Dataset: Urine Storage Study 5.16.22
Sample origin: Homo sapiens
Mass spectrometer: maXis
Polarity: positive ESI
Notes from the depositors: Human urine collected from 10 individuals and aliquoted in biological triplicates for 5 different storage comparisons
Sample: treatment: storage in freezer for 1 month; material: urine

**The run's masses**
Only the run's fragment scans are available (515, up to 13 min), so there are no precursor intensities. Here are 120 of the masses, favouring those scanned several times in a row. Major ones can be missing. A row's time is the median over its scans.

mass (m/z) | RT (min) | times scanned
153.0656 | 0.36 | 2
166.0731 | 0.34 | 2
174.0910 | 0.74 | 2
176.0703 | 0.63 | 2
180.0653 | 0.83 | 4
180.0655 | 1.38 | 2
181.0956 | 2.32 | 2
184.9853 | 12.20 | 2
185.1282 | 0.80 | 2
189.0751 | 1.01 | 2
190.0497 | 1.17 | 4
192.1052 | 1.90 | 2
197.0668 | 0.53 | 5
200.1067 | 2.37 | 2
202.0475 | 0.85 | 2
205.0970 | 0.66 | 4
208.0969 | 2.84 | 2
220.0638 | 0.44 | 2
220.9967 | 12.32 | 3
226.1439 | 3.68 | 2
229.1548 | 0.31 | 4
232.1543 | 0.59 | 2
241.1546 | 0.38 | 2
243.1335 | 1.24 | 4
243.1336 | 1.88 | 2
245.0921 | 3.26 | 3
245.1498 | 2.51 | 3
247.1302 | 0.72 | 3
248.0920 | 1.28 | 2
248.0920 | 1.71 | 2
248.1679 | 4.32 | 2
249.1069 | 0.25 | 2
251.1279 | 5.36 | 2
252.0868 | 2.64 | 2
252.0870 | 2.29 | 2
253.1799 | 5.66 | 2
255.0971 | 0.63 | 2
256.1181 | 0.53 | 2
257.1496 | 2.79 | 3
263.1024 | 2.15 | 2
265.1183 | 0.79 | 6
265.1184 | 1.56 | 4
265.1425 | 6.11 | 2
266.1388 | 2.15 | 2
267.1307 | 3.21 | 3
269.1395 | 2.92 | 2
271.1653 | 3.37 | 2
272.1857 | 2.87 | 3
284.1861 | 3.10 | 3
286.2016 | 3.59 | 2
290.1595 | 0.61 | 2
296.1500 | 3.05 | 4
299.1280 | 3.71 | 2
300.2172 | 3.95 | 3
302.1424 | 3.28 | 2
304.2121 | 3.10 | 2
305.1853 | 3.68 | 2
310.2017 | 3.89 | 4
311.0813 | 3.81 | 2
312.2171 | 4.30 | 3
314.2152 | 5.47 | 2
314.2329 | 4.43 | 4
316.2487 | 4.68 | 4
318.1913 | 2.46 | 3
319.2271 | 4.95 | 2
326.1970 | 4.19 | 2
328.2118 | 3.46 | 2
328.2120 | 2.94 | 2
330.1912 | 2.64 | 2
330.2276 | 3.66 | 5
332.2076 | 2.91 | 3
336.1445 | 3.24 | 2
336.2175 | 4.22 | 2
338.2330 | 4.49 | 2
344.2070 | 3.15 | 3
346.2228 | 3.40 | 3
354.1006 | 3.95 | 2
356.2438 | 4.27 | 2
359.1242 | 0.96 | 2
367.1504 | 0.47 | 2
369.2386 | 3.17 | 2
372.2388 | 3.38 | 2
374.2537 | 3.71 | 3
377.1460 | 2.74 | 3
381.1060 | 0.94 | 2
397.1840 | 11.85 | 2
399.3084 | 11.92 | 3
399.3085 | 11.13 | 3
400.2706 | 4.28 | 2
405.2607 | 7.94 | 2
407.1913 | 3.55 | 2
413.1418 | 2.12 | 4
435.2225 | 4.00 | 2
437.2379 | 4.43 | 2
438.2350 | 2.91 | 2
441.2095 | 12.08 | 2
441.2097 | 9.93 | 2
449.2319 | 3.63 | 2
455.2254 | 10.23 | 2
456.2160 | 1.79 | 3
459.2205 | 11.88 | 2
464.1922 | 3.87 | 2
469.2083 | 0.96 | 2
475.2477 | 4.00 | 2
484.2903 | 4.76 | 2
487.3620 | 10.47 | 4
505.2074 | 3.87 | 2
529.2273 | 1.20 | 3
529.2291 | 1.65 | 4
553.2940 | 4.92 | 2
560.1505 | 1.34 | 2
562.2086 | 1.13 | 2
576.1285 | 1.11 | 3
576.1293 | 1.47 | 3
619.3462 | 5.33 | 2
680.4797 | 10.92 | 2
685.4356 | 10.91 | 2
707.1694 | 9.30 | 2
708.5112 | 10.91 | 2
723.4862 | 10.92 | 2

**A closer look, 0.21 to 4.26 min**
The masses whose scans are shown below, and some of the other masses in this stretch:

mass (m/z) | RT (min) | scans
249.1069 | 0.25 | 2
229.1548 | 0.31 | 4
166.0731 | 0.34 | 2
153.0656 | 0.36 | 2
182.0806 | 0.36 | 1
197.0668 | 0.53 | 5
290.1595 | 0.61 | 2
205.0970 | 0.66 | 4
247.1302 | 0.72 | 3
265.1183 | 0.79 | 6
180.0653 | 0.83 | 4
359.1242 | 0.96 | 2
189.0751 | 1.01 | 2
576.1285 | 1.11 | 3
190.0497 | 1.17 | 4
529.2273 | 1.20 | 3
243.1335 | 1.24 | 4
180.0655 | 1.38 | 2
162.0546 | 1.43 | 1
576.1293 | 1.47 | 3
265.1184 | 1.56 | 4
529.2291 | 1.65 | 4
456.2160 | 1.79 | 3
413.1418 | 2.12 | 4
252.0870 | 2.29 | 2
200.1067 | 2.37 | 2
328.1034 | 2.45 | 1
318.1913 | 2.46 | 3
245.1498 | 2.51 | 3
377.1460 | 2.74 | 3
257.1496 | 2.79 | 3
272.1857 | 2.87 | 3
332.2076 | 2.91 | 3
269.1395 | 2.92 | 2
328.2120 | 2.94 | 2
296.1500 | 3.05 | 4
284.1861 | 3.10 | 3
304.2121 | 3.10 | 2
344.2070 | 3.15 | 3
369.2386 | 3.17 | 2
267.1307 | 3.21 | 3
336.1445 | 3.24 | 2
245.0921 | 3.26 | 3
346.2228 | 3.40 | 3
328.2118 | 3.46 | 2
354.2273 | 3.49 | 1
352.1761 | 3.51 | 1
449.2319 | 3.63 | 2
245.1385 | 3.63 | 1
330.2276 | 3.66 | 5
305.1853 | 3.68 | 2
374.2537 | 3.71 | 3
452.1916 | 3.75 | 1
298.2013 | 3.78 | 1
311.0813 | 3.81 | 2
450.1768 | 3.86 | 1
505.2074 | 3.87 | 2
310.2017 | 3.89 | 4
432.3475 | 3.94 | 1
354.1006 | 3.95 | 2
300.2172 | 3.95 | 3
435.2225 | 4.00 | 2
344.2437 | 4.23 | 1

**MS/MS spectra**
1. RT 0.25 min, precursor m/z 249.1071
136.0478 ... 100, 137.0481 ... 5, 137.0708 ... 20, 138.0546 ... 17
Ion formula C8H14N6NaO2+; adduct and structure open. Another ion of the same compound would help confirm this.
Peak assignments: m/z 136.0478 C4H7N3NaO+

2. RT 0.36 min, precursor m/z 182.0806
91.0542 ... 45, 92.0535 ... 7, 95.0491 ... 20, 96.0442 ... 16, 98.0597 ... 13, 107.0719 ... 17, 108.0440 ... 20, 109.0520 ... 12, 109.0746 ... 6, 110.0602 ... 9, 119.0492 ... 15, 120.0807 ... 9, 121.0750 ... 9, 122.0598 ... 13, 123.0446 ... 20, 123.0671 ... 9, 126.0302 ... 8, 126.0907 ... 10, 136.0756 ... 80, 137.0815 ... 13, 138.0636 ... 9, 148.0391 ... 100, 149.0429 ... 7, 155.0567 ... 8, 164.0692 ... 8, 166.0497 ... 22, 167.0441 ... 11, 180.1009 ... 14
Ion C9H12NO3+, likely [M+H]+ of C9H11NO3; structure open.
Peak assignments: m/z 91.0542 C7H7+ (C2H5NO3 lost) | m/z 95.0491 C6H7O+ (C3H5NO2 lost) | m/z 96.0442 C5H6NO+ (C4H6O2 lost) | m/z 98.0597 C5H8NO+ (C4H4O2 lost) | m/z 107.0719 C7H9N+• | m/z 108.0440 C6H6NO+ (C3H6O2 lost) | m/z 109.0520 C6H7NO+• | m/z 110.0602 C6H8NO+ (C3H4O2 lost) | m/z 119.0492 C8H7O+ (CH5NO2 lost) | m/z 120.0807 C8H10N+ (CH2O3 lost) | m/z 122.0598 C7H8NO+ (C2H4O2 lost) | m/z 123.0446 C7H7O2+ (C2H5NO lost) | m/z 126.0907 C7H12NO+ (C2O2 lost) | m/z 136.0756 C8H10NO+ (CH2O2 lost) | m/z 148.0391 C8H6NO2+ | m/z 166.0497 C8H8NO3+ (CH4 lost)
Candidates for C9H11NO3 [M+H]+, with the chance of each: Tyrosine, NC(Cc1ccc(O)cc1)C(=O)O (0.35) | other (0.65)

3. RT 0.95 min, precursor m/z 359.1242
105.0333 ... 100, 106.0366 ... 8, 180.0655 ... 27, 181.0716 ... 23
Ion formula C18H19N2O6+; adduct and structure open. Class: Benzene and substituted derivatives.
Peak assignments: m/z 105.0333 C7H5O+ | m/z 180.0655 C9H10NO3+

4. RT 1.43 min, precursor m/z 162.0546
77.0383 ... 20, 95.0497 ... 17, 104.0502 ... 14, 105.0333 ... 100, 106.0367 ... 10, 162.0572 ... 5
Ion formula C9H8NO2+; adduct and structure open.
Peak assignments: m/z 77.0383 C6H5+ (C3H3NO2 lost) | m/z 95.0497 C6H7O+ (C3HNO lost) | m/z 104.0502 C7H6N+ (C2H2O2 lost) | m/z 105.0333 C7H5O+ (C2H3NO lost)
Candidates, with the chance of each: 2-phenyloxazol-5(4H)-one, O=C1CN=C(c2ccccc2)O1 as [M+H]+ (0.22) | Hippuric acid, O=C(O)CNC(=O)c1ccccc1 as [M+H-H2O]+ (0.05) | other (0.73)

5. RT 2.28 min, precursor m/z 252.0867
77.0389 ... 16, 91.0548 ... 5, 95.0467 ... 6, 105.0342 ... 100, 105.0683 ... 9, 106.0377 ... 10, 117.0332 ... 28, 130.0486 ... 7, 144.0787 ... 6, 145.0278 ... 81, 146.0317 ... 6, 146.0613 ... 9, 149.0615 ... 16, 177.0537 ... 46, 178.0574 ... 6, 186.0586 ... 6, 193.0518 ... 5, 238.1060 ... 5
Ion formula C12H14NO5+; adduct and structure open. A better scan would help confirm this.
Peak assignments: m/z 77.0389 C6H5+ | m/z 91.0548 C7H7+ | m/z 105.0342 C7H5O+ | m/z 117.0332 C8H5O+ | m/z 130.0486 C5H8NO3+ | m/z 145.0278 C9H5O2+ | m/z 177.0537 C10H9O3+ (C2H5NO2 lost)

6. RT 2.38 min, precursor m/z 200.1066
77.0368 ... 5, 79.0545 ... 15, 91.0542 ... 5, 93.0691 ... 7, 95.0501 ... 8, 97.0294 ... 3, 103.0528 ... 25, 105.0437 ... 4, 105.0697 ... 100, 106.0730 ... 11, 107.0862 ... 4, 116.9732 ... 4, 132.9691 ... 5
Best ion formula, uncertain: C13H14NO+. This spectrum alone may not be enough to confirm it.
Peak assignments: m/z 79.0545 C6H7+ | m/z 91.0542 C7H7+ | m/z 93.0691 C7H9+ | m/z 105.0697 C8H9+ (C5H5NO lost)

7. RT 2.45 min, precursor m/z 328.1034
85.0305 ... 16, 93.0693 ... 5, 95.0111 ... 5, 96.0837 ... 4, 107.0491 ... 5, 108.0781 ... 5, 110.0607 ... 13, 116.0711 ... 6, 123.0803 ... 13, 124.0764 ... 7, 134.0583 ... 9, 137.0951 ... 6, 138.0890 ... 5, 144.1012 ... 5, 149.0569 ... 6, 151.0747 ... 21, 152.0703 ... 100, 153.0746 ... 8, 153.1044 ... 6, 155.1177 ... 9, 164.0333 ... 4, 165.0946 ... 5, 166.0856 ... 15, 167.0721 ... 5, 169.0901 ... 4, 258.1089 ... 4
Ion C14H18NO8+, likely [M+H]+ of C14H17NO8; structure open. Class: Organooxygen compounds.
Peak assignments: m/z 93.0693 C7H9+ | m/z 107.0491 C7H7O+ | m/z 110.0607 C6H8NO+ | m/z 116.0711 C5H10NO2+ | m/z 123.0803 C8H11O+ | m/z 124.0764 C7H10NO+ | m/z 137.0951 C9H13O+ | m/z 144.1012 C7H14NO2+ | m/z 151.0747 C9H11O2+ | m/z 152.0703 C8H10NO2+ | m/z 164.0333 C8H6NO3+ | m/z 166.0856 C9H12NO2+
Candidates for C14H17NO8 [M+H]+, with the chance of each: Acetaminophen glucuronide, CC(=O)Nc1ccc(OC2OC(C(=O)O)C(O)C(O)C2O)cc1 (0.11) | CC(=O)Nc1ccccc1OC1OC(C(=O)O)C(O)C(O)C1O (0.05) | other (0.84)

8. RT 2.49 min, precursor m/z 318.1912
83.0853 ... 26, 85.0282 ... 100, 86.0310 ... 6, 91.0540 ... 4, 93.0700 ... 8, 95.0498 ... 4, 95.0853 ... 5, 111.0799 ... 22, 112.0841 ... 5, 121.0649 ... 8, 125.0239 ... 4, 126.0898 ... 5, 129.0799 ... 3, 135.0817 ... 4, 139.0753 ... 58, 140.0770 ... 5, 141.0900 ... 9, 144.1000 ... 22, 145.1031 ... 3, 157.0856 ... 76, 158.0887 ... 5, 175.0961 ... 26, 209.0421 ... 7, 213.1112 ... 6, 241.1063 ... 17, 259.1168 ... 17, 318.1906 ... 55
Ion formula C15H28NO6+; adduct and structure open. Class: Fatty Acyls.
Peak assignments: m/z 83.0853 C6H11+ | m/z 85.0282 C4H5O2+ | m/z 91.0540 C7H7+ | m/z 93.0700 C7H9+ | m/z 95.0853 C7H11+ | m/z 111.0799 C7H11O+ | m/z 121.0649 C8H9O+ | m/z 139.0753 C8H11O2+ | m/z 141.0900 C8H13O2+ | m/z 157.0856 C8H13O3+ | m/z 175.0961 C8H15O4+ | m/z 213.1112 C11H17O4+ | m/z 241.1063 C12H17O5+ | m/z 259.1168 C12H19O6+ (C3H9N lost) | m/z 318.1906 C15H28NO6+ precursor

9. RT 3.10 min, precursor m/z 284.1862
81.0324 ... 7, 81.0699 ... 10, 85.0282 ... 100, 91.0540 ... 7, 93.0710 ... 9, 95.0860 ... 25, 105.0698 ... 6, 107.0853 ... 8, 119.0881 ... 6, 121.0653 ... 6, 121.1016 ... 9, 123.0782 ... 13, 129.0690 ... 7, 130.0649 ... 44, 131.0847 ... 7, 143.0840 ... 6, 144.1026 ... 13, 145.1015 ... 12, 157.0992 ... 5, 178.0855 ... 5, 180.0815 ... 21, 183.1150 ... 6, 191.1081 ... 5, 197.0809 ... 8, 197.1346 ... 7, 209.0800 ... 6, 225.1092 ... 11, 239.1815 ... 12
Ion formula C15H26NO4+; adduct and structure open. A better scan would help confirm this.
Peak assignments: m/z 81.0324 C5H5O+ | m/z 81.0699 C6H9+ | m/z 85.0282 C4H5O2+ | m/z 91.0540 C7H7+ | m/z 95.0860 C7H11+ | m/z 105.0698 C8H9+ | m/z 107.0853 C8H11+ | m/z 121.0653 C8H9O+ | m/z 121.1016 C9H13+ | m/z 129.0690 C10H9+ | m/z 130.0649 C9H8N+ | m/z 131.0847 C10H11+ | m/z 144.1026 C7H14NO2+ | m/z 145.1015 C11H13+ | m/z 197.0809 C10H13O4+ (C5H13N lost)

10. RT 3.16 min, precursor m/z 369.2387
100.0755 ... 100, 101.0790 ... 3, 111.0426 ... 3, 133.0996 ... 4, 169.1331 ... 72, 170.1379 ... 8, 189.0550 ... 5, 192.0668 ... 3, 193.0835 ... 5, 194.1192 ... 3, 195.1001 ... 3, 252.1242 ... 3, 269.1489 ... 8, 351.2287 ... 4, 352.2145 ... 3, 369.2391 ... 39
Best ion formula, uncertain: C19H33N2O5+.
Peak assignments: m/z 100.0755 C5H10NO+ | m/z 169.1331 C9H17N2O+ | m/z 189.0550 C11H9O3+ | m/z 269.1489 C13H21N2O4+ | m/z 369.2391 C19H33N2O5+ precursor

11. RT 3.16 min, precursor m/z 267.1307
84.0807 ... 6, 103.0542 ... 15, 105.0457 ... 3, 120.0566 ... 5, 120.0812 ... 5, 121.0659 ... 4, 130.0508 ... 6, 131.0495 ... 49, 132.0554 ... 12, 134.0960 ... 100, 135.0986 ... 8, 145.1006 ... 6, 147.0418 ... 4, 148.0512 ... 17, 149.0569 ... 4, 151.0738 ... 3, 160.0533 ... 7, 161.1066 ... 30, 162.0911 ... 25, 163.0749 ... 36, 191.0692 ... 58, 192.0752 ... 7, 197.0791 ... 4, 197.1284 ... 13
Best ion formula, uncertain: C11H20N2NaO4+. This spectrum alone may not be enough to confirm it.
Peak assignments: m/z 84.0807 C5H10N+ | m/z 103.0542 C8H7+ | m/z 120.0812 C8H10N+ | m/z 131.0495 C9H7O+ | m/z 134.0960 C9H12N+ | m/z 145.1006 C11H13+ | m/z 148.0512 C9H8O2+• | m/z 161.1066 C10H13N2+ | m/z 162.0911 C10H12NO+ | m/z 163.0749 C10H11O2+ | m/z 197.1284 C10H17N2O2+ (CH3NaO2 lost)

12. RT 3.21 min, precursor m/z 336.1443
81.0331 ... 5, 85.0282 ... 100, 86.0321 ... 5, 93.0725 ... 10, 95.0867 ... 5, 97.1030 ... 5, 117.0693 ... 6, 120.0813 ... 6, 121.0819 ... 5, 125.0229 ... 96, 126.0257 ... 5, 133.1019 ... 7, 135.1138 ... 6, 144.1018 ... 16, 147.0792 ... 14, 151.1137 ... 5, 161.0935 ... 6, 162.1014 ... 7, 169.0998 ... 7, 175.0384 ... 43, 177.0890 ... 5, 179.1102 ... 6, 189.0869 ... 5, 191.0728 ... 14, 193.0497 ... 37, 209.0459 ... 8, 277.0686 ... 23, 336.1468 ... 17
Ion C17H22NO6+, likely [M+H]+ of C17H21NO6; structure open.
Peak assignments: m/z 81.0331 C5H5O+ | m/z 85.0282 C4H5O2+ | m/z 117.0693 C9H9+ | m/z 120.0813 C8H10N+ | m/z 125.0229 C6H5O3+ | m/z 133.1019 C10H13+ | m/z 144.1018 C7H14NO2+ | m/z 147.0792 C10H11O+ | m/z 175.0384 C10H7O3+ | m/z 191.0728 C14H9N+• | m/z 193.0497 C10H9O4+ | m/z 277.0686 C14H13O6+ (C3H9N lost) | m/z 336.1468 C17H22NO6+ precursor
Candidates for C17H21NO6 [M+H]+, with the chance of each: C[N+](C)(C)CC(CC(=O)[O-])OC(=O)c1ccc(Cc2ccco2)o1 (in silico) (0.17) | C[N+](C)(C)CC(CC(=O)[O-])OC(=O)C=CC=CC(=O)c1ccco1 (in silico) (0.03) | other (0.80)

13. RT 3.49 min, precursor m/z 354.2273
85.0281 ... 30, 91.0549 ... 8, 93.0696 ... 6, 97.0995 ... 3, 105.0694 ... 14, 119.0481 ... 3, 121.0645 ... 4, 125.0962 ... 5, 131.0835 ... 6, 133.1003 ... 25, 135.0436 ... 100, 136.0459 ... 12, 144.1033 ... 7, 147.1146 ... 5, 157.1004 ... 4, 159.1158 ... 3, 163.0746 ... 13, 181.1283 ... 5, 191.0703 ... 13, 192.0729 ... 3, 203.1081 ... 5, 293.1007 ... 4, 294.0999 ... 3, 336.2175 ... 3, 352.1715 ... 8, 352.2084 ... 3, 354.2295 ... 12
Best ion formula, uncertain: C19H32NO5+.
Peak assignments: m/z 85.0281 C4H5O2+ | m/z 91.0549 C7H7+ | m/z 93.0696 C7H9+ | m/z 105.0694 C8H9+ | m/z 125.0962 C8H13O+ | m/z 133.1003 C10H13+ | m/z 135.0436 C8H7O2+ | m/z 157.1004 C12H13+ | m/z 163.0746 C10H11O2+ | m/z 191.0703 C11H11O3+ | m/z 354.2295 C19H32NO5+ precursor

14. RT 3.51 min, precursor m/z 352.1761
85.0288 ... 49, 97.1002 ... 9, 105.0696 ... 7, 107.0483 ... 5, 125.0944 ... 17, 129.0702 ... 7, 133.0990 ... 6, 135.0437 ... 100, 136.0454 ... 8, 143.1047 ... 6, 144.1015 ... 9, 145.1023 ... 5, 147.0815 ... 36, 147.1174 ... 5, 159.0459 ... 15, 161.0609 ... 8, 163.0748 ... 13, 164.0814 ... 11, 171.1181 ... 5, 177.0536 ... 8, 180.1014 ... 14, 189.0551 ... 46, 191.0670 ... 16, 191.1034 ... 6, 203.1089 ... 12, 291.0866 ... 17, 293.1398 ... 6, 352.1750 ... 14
Small ions: 147.1174 C11H15+, 129.0702 C10H9+, 105.0696 C8H9+, 97.1002 C7H13+, 85.0288 C4H5O2+. Formula: undetermined. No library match.

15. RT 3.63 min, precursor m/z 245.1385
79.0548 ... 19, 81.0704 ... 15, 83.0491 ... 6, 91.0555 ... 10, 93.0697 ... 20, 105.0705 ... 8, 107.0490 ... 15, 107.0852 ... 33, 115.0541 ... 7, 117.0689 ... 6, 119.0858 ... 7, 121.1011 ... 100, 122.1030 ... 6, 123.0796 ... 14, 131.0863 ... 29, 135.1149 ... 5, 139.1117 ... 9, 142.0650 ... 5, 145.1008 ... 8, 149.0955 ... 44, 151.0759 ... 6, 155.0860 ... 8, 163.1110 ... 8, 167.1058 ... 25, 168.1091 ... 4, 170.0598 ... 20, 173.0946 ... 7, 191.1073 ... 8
Ion formula C12H21O5+; adduct and structure open.
Peak assignments: m/z 79.0548 C6H7+ | m/z 81.0704 C6H9+ | m/z 83.0491 C5H7O+ | m/z 93.0697 C7H9+ | m/z 105.0705 C8H9+ | m/z 107.0490 C7H7O+ | m/z 107.0852 C8H11+ | m/z 115.0541 C9H7+ | m/z 117.0689 C9H9+ | m/z 119.0858 C9H11+ | m/z 121.1011 C9H13+ | m/z 123.0796 C8H11O+ | m/z 131.0863 C10H11+ | m/z 139.1117 C9H15O+ | m/z 145.1008 C11H13+ | m/z 149.0955 C10H13O+ | m/z 151.0759 C9H11O2+ | m/z 155.0860 C12H11+ | m/z 163.1110 C11H15O+ | m/z 167.1058 C10H15O2+ (C2H6O3 lost) | m/z 191.1073 C12H15O2+ (3 H2O lost)

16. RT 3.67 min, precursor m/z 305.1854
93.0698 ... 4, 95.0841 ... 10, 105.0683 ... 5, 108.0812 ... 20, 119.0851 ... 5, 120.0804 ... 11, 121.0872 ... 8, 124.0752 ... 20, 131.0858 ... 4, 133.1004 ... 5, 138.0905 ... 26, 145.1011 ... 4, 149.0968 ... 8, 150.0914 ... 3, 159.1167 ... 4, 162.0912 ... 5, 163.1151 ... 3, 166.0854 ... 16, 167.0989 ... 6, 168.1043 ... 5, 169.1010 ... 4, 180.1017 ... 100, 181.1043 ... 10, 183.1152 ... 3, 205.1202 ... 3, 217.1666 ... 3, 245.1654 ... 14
Ion formula C17H25N2O3+; adduct and structure open.
Peak assignments: m/z 93.0698 C7H9+ | m/z 108.0812 C7H10N+ | m/z 119.0851 C9H11+ | m/z 120.0804 C8H10N+ | m/z 124.0752 C7H10NO+ | m/z 133.1004 C10H13+ | m/z 138.0905 C8H12NO+ | m/z 149.0968 C10H13O+ | m/z 162.0912 C10H12NO+ | m/z 166.0854 C9H12NO2+ | m/z 169.1010 C13H13+ | m/z 180.1017 C10H14NO2+ | m/z 245.1654 C15H21N2O+ (C2H4O2 lost)

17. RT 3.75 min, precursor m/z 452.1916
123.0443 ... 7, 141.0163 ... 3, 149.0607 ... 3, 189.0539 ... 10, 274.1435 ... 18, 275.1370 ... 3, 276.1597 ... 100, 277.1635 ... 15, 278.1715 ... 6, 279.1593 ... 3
Ion formula C22H30NO9+; adduct and structure open.
Peak assignments: m/z 123.0443 C7H7O2+ | m/z 189.0539 C11H9O3+ | m/z 274.1435 C16H20NO3+ | m/z 276.1597 C16H22NO3+

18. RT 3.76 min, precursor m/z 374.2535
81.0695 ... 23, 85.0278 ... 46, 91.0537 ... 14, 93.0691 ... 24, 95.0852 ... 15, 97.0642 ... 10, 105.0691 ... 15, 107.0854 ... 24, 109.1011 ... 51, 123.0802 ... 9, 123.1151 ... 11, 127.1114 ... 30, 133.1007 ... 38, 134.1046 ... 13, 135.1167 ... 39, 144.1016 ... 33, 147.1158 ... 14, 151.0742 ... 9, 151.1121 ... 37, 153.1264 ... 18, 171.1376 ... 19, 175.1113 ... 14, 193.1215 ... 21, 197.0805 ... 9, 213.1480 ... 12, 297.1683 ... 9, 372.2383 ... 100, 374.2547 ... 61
acylcarnitine; CAR 12:1;O2; C19H35NO6; [M+H]+.
Peak assignments: m/z 81.0695 C6H9+ | m/z 85.0278 C4H5O2+ | m/z 91.0537 C7H7+ | m/z 93.0691 C7H9+ | m/z 95.0852 C7H11+ | m/z 97.0642 C6H9O+ | m/z 105.0691 C8H9+ | m/z 107.0854 C8H11+ | m/z 109.1011 C8H13+ | m/z 123.0802 C8H11O+ | m/z 127.1114 C8H15O+ | m/z 133.1007 C10H13+ | m/z 135.1167 C10H15+ | m/z 144.1016 C7H14NO2+ | m/z 147.1158 C11H15+ | m/z 151.0742 C9H11O2+ | m/z 151.1121 C10H15O+ | m/z 153.1264 C10H17O+ | m/z 171.1376 C10H19O2+ | m/z 175.1113 C12H15O+ | m/z 193.1215 C12H17O2+ | m/z 197.0805 C10H13O4+ | m/z 213.1480 C12H21O3+ | m/z 297.1683 C16H25O5+ | m/z 374.2547 C19H36NO6+ precursor

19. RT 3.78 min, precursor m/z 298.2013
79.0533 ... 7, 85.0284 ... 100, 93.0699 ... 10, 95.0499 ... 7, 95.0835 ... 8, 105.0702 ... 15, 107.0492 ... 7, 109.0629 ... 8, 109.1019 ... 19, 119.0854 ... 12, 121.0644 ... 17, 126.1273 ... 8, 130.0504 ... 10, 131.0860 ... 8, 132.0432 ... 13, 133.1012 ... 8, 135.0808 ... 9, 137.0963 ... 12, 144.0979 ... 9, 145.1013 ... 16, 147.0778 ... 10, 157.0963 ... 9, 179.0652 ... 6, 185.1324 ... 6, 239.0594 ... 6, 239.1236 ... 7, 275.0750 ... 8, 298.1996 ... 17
Ion C16H28NO4+, likely [M+H]+ of C16H27NO4; structure open.
Peak assignments: m/z 79.0533 C6H7+ | m/z 85.0284 C4H5O2+ | m/z 93.0699 C7H9+ | m/z 95.0499 C6H7O+ | m/z 105.0702 C8H9+ | m/z 107.0492 C7H7O+ | m/z 109.1019 C8H13+ | m/z 119.0854 C9H11+ | m/z 121.0644 C8H9O+ | m/z 126.1273 C8H16N+ | m/z 130.0504 C5H8NO3+ | m/z 131.0860 C10H11+ | m/z 132.0432 C8H6NO+ | m/z 133.1012 C10H13+ | m/z 135.0808 C9H11O+ | m/z 137.0963 C9H13O+ | m/z 145.1013 C11H13+ | m/z 185.1324 C14H17+ | m/z 298.1996 C16H28NO4+ precursor

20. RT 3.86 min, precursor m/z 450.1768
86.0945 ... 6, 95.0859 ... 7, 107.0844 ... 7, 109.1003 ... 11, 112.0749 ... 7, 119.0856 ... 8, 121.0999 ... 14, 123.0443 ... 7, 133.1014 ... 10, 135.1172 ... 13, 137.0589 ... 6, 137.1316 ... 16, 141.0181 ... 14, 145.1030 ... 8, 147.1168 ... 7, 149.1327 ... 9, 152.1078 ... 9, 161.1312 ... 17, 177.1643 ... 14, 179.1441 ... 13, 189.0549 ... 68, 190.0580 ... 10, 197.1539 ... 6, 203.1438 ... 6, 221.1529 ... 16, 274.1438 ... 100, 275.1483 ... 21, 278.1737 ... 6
Ion C22H28NO9+, likely [M+H]+ of C22H27NO9; structure open.
Peak assignments: m/z 95.0859 C7H11+ | m/z 107.0844 C8H11+ | m/z 109.1003 C8H13+ | m/z 112.0749 C6H10NO+ | m/z 119.0856 C9H11+ | m/z 123.0443 C7H7O2+ | m/z 133.1014 C10H13+ | m/z 135.1172 C10H15+ | m/z 137.0589 C8H9O2+ | m/z 137.1316 C10H17+ | m/z 141.0181 C6H5O4+ | m/z 147.1168 C11H15+ | m/z 149.1327 C11H17+ | m/z 161.1312 C12H17+ | m/z 177.1643 C13H21+ | m/z 189.0549 C11H9O3+ | m/z 197.1539 C12H21O2+ | m/z 221.1529 C14H21O2+ | m/z 274.1438 C16H20NO3+ | m/z 278.1737 C16H24NO3+
Candidates for C22H27NO9 [M+H]+, with the chance of each: O=C(O)C1OC(Oc2cc(C=CC=CC(=O)N3CCCCC3)ccc2O)C(O)C(O)C1O (0.19) | O=C(O)C1OC(Oc2ccc(C=CC=CC(=O)N3CCCCC3)cc2O)C(O)C(O)C1O (in silico) (0.07) | other (0.74)

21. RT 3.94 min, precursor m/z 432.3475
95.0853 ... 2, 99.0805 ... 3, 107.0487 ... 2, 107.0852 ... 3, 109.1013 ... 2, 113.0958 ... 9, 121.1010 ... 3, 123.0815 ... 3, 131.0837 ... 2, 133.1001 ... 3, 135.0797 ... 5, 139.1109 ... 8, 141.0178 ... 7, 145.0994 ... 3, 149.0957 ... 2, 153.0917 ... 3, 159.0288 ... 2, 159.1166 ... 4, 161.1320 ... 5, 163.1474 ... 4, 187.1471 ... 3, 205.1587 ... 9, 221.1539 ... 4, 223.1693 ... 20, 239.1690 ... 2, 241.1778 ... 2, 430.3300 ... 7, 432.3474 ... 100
Ion formula C27H46NO3+; adduct and structure open.
Peak assignments: m/z 95.0853 C7H11+ | m/z 99.0805 C6H11O+ | m/z 107.0487 C7H7O+ | m/z 107.0852 C8H11+ | m/z 109.1013 C8H13+ | m/z 113.0958 C7H13O+ | m/z 121.1010 C9H13+ | m/z 133.1001 C10H13+ | m/z 135.0797 C9H11O+ | m/z 139.1109 C9H15O+ | m/z 149.0957 C10H13O+ | m/z 153.0917 C9H13O2+ | m/z 159.1166 C12H15+ | m/z 161.1320 C12H17+ | m/z 163.1474 C12H19+ | m/z 187.1471 C14H19+ | m/z 205.1587 C14H21O+ | m/z 221.1539 C14H21O2+ | m/z 223.1693 C14H23O2+ | m/z 432.3474 C27H46NO3+ precursor

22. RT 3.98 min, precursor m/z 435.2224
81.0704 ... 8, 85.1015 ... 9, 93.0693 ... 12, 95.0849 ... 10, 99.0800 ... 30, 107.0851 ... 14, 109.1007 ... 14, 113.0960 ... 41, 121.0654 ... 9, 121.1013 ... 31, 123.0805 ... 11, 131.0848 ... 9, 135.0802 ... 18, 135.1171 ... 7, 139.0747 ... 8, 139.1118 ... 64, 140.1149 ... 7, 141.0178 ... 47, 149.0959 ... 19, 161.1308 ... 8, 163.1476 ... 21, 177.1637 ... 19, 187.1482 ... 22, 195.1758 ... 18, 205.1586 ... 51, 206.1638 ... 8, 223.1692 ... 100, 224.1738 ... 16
Ion C20H35O10+, likely [M+H]+ of C20H34O10; structure open. Class: Fatty Acyls.
Peak assignments: m/z 81.0704 C6H9+ | m/z 85.1015 C6H13+ | m/z 93.0693 C7H9+ | m/z 95.0849 C7H11+ | m/z 99.0800 C6H11O+ | m/z 107.0851 C8H11+ | m/z 109.1007 C8H13+ | m/z 113.0960 C7H13O+ | m/z 121.0654 C8H9O+ | m/z 121.1013 C9H13+ | m/z 123.0805 C8H11O+ | m/z 131.0848 C10H11+ | m/z 135.0802 C9H11O+ | m/z 135.1171 C10H15+ | m/z 139.0747 C8H11O2+ | m/z 139.1118 C9H15O+ | m/z 141.0178 C6H5O4+ | m/z 149.0959 C10H13O+ | m/z 163.1476 C12H19+ | m/z 177.1637 C13H21+ | m/z 187.1482 C14H19+ | m/z 205.1586 C14H21O+ | m/z 223.1692 C14H23O2+

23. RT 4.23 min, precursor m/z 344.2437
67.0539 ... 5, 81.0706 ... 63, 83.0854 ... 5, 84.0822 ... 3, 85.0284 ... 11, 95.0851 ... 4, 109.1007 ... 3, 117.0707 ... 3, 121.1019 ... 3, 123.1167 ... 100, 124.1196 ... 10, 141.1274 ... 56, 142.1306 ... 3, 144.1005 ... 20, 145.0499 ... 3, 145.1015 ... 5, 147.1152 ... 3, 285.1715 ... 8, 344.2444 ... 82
Ion formula C18H34NO5+; adduct and structure open.
Peak assignments: m/z 67.0539 C5H7+ | m/z 81.0706 C6H9+ | m/z 83.0854 C6H11+ | m/z 85.0284 C4H5O2+ | m/z 95.0851 C7H11+ | m/z 123.1167 C9H15+ | m/z 141.1274 C9H17O+ | m/z 344.2444 C18H34NO5+ precursor

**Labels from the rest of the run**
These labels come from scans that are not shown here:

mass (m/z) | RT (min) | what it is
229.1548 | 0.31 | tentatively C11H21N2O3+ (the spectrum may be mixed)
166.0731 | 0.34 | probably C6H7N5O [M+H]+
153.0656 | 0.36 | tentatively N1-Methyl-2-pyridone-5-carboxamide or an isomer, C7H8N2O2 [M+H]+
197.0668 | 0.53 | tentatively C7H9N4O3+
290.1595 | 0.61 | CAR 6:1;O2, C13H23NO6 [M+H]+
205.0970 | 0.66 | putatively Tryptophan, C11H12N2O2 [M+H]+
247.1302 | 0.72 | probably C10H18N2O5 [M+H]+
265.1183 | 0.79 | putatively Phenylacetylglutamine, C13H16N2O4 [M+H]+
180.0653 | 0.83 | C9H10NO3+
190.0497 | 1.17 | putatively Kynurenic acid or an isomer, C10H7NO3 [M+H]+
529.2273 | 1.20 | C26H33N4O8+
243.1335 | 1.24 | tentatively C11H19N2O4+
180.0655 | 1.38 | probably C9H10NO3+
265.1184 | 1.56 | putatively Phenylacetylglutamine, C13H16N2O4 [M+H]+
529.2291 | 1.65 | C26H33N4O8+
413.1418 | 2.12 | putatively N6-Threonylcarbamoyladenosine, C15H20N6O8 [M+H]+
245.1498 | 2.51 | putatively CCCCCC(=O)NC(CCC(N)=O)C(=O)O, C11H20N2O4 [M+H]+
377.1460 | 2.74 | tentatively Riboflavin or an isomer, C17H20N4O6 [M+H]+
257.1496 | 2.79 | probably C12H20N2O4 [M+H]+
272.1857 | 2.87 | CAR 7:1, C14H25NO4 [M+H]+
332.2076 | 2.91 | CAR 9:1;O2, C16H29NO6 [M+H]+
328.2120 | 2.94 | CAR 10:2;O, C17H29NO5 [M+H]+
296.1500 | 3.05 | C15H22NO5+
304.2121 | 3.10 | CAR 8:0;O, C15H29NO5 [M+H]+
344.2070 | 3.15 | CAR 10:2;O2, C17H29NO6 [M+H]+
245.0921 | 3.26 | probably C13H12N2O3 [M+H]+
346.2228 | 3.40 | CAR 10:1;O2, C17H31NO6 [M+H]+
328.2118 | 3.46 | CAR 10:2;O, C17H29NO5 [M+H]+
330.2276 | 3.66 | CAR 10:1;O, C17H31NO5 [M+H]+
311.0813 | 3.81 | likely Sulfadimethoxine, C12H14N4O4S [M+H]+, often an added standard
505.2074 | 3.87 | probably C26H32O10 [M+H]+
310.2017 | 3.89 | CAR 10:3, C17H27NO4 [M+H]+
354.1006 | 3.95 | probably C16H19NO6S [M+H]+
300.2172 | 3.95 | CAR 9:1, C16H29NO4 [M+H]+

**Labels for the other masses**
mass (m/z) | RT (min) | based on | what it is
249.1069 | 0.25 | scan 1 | probably C8H14N6NaO2+
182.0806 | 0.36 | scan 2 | probably C9H11NO3 [M+H]+
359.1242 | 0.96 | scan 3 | C18H19N2O6+
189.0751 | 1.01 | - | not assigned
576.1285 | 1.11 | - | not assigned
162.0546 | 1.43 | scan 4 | C9H8NO2+
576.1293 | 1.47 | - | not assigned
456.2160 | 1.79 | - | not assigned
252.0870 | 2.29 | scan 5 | probably C12H14NO5+
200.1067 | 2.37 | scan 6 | tentatively C13H14NO+
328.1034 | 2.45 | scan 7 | probably C14H17NO8 [M+H]+
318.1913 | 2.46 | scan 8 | C15H28NO6+
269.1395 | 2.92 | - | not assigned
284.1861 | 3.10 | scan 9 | probably C15H26NO4+
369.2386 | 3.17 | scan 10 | tentatively C19H33N2O5+
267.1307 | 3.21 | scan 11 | tentatively C11H20N2NaO4+
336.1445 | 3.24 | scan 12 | probably C17H21NO6 [M+H]+
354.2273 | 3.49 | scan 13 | tentatively C19H32NO5+
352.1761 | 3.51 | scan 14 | not assigned
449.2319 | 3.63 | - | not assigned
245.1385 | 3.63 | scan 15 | C12H21O5+
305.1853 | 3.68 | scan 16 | C17H25N2O3+
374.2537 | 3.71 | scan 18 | CAR 12:1;O2, C19H35NO6 [M+H]+
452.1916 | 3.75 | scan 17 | C22H30NO9+
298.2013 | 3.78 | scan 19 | probably C16H27NO4 [M+H]+
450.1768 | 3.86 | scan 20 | probably C22H27NO9 [M+H]+
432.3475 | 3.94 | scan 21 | C27H46NO3+
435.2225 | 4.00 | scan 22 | probably C20H34O10 [M+H]+
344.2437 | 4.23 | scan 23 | C18H34NO5+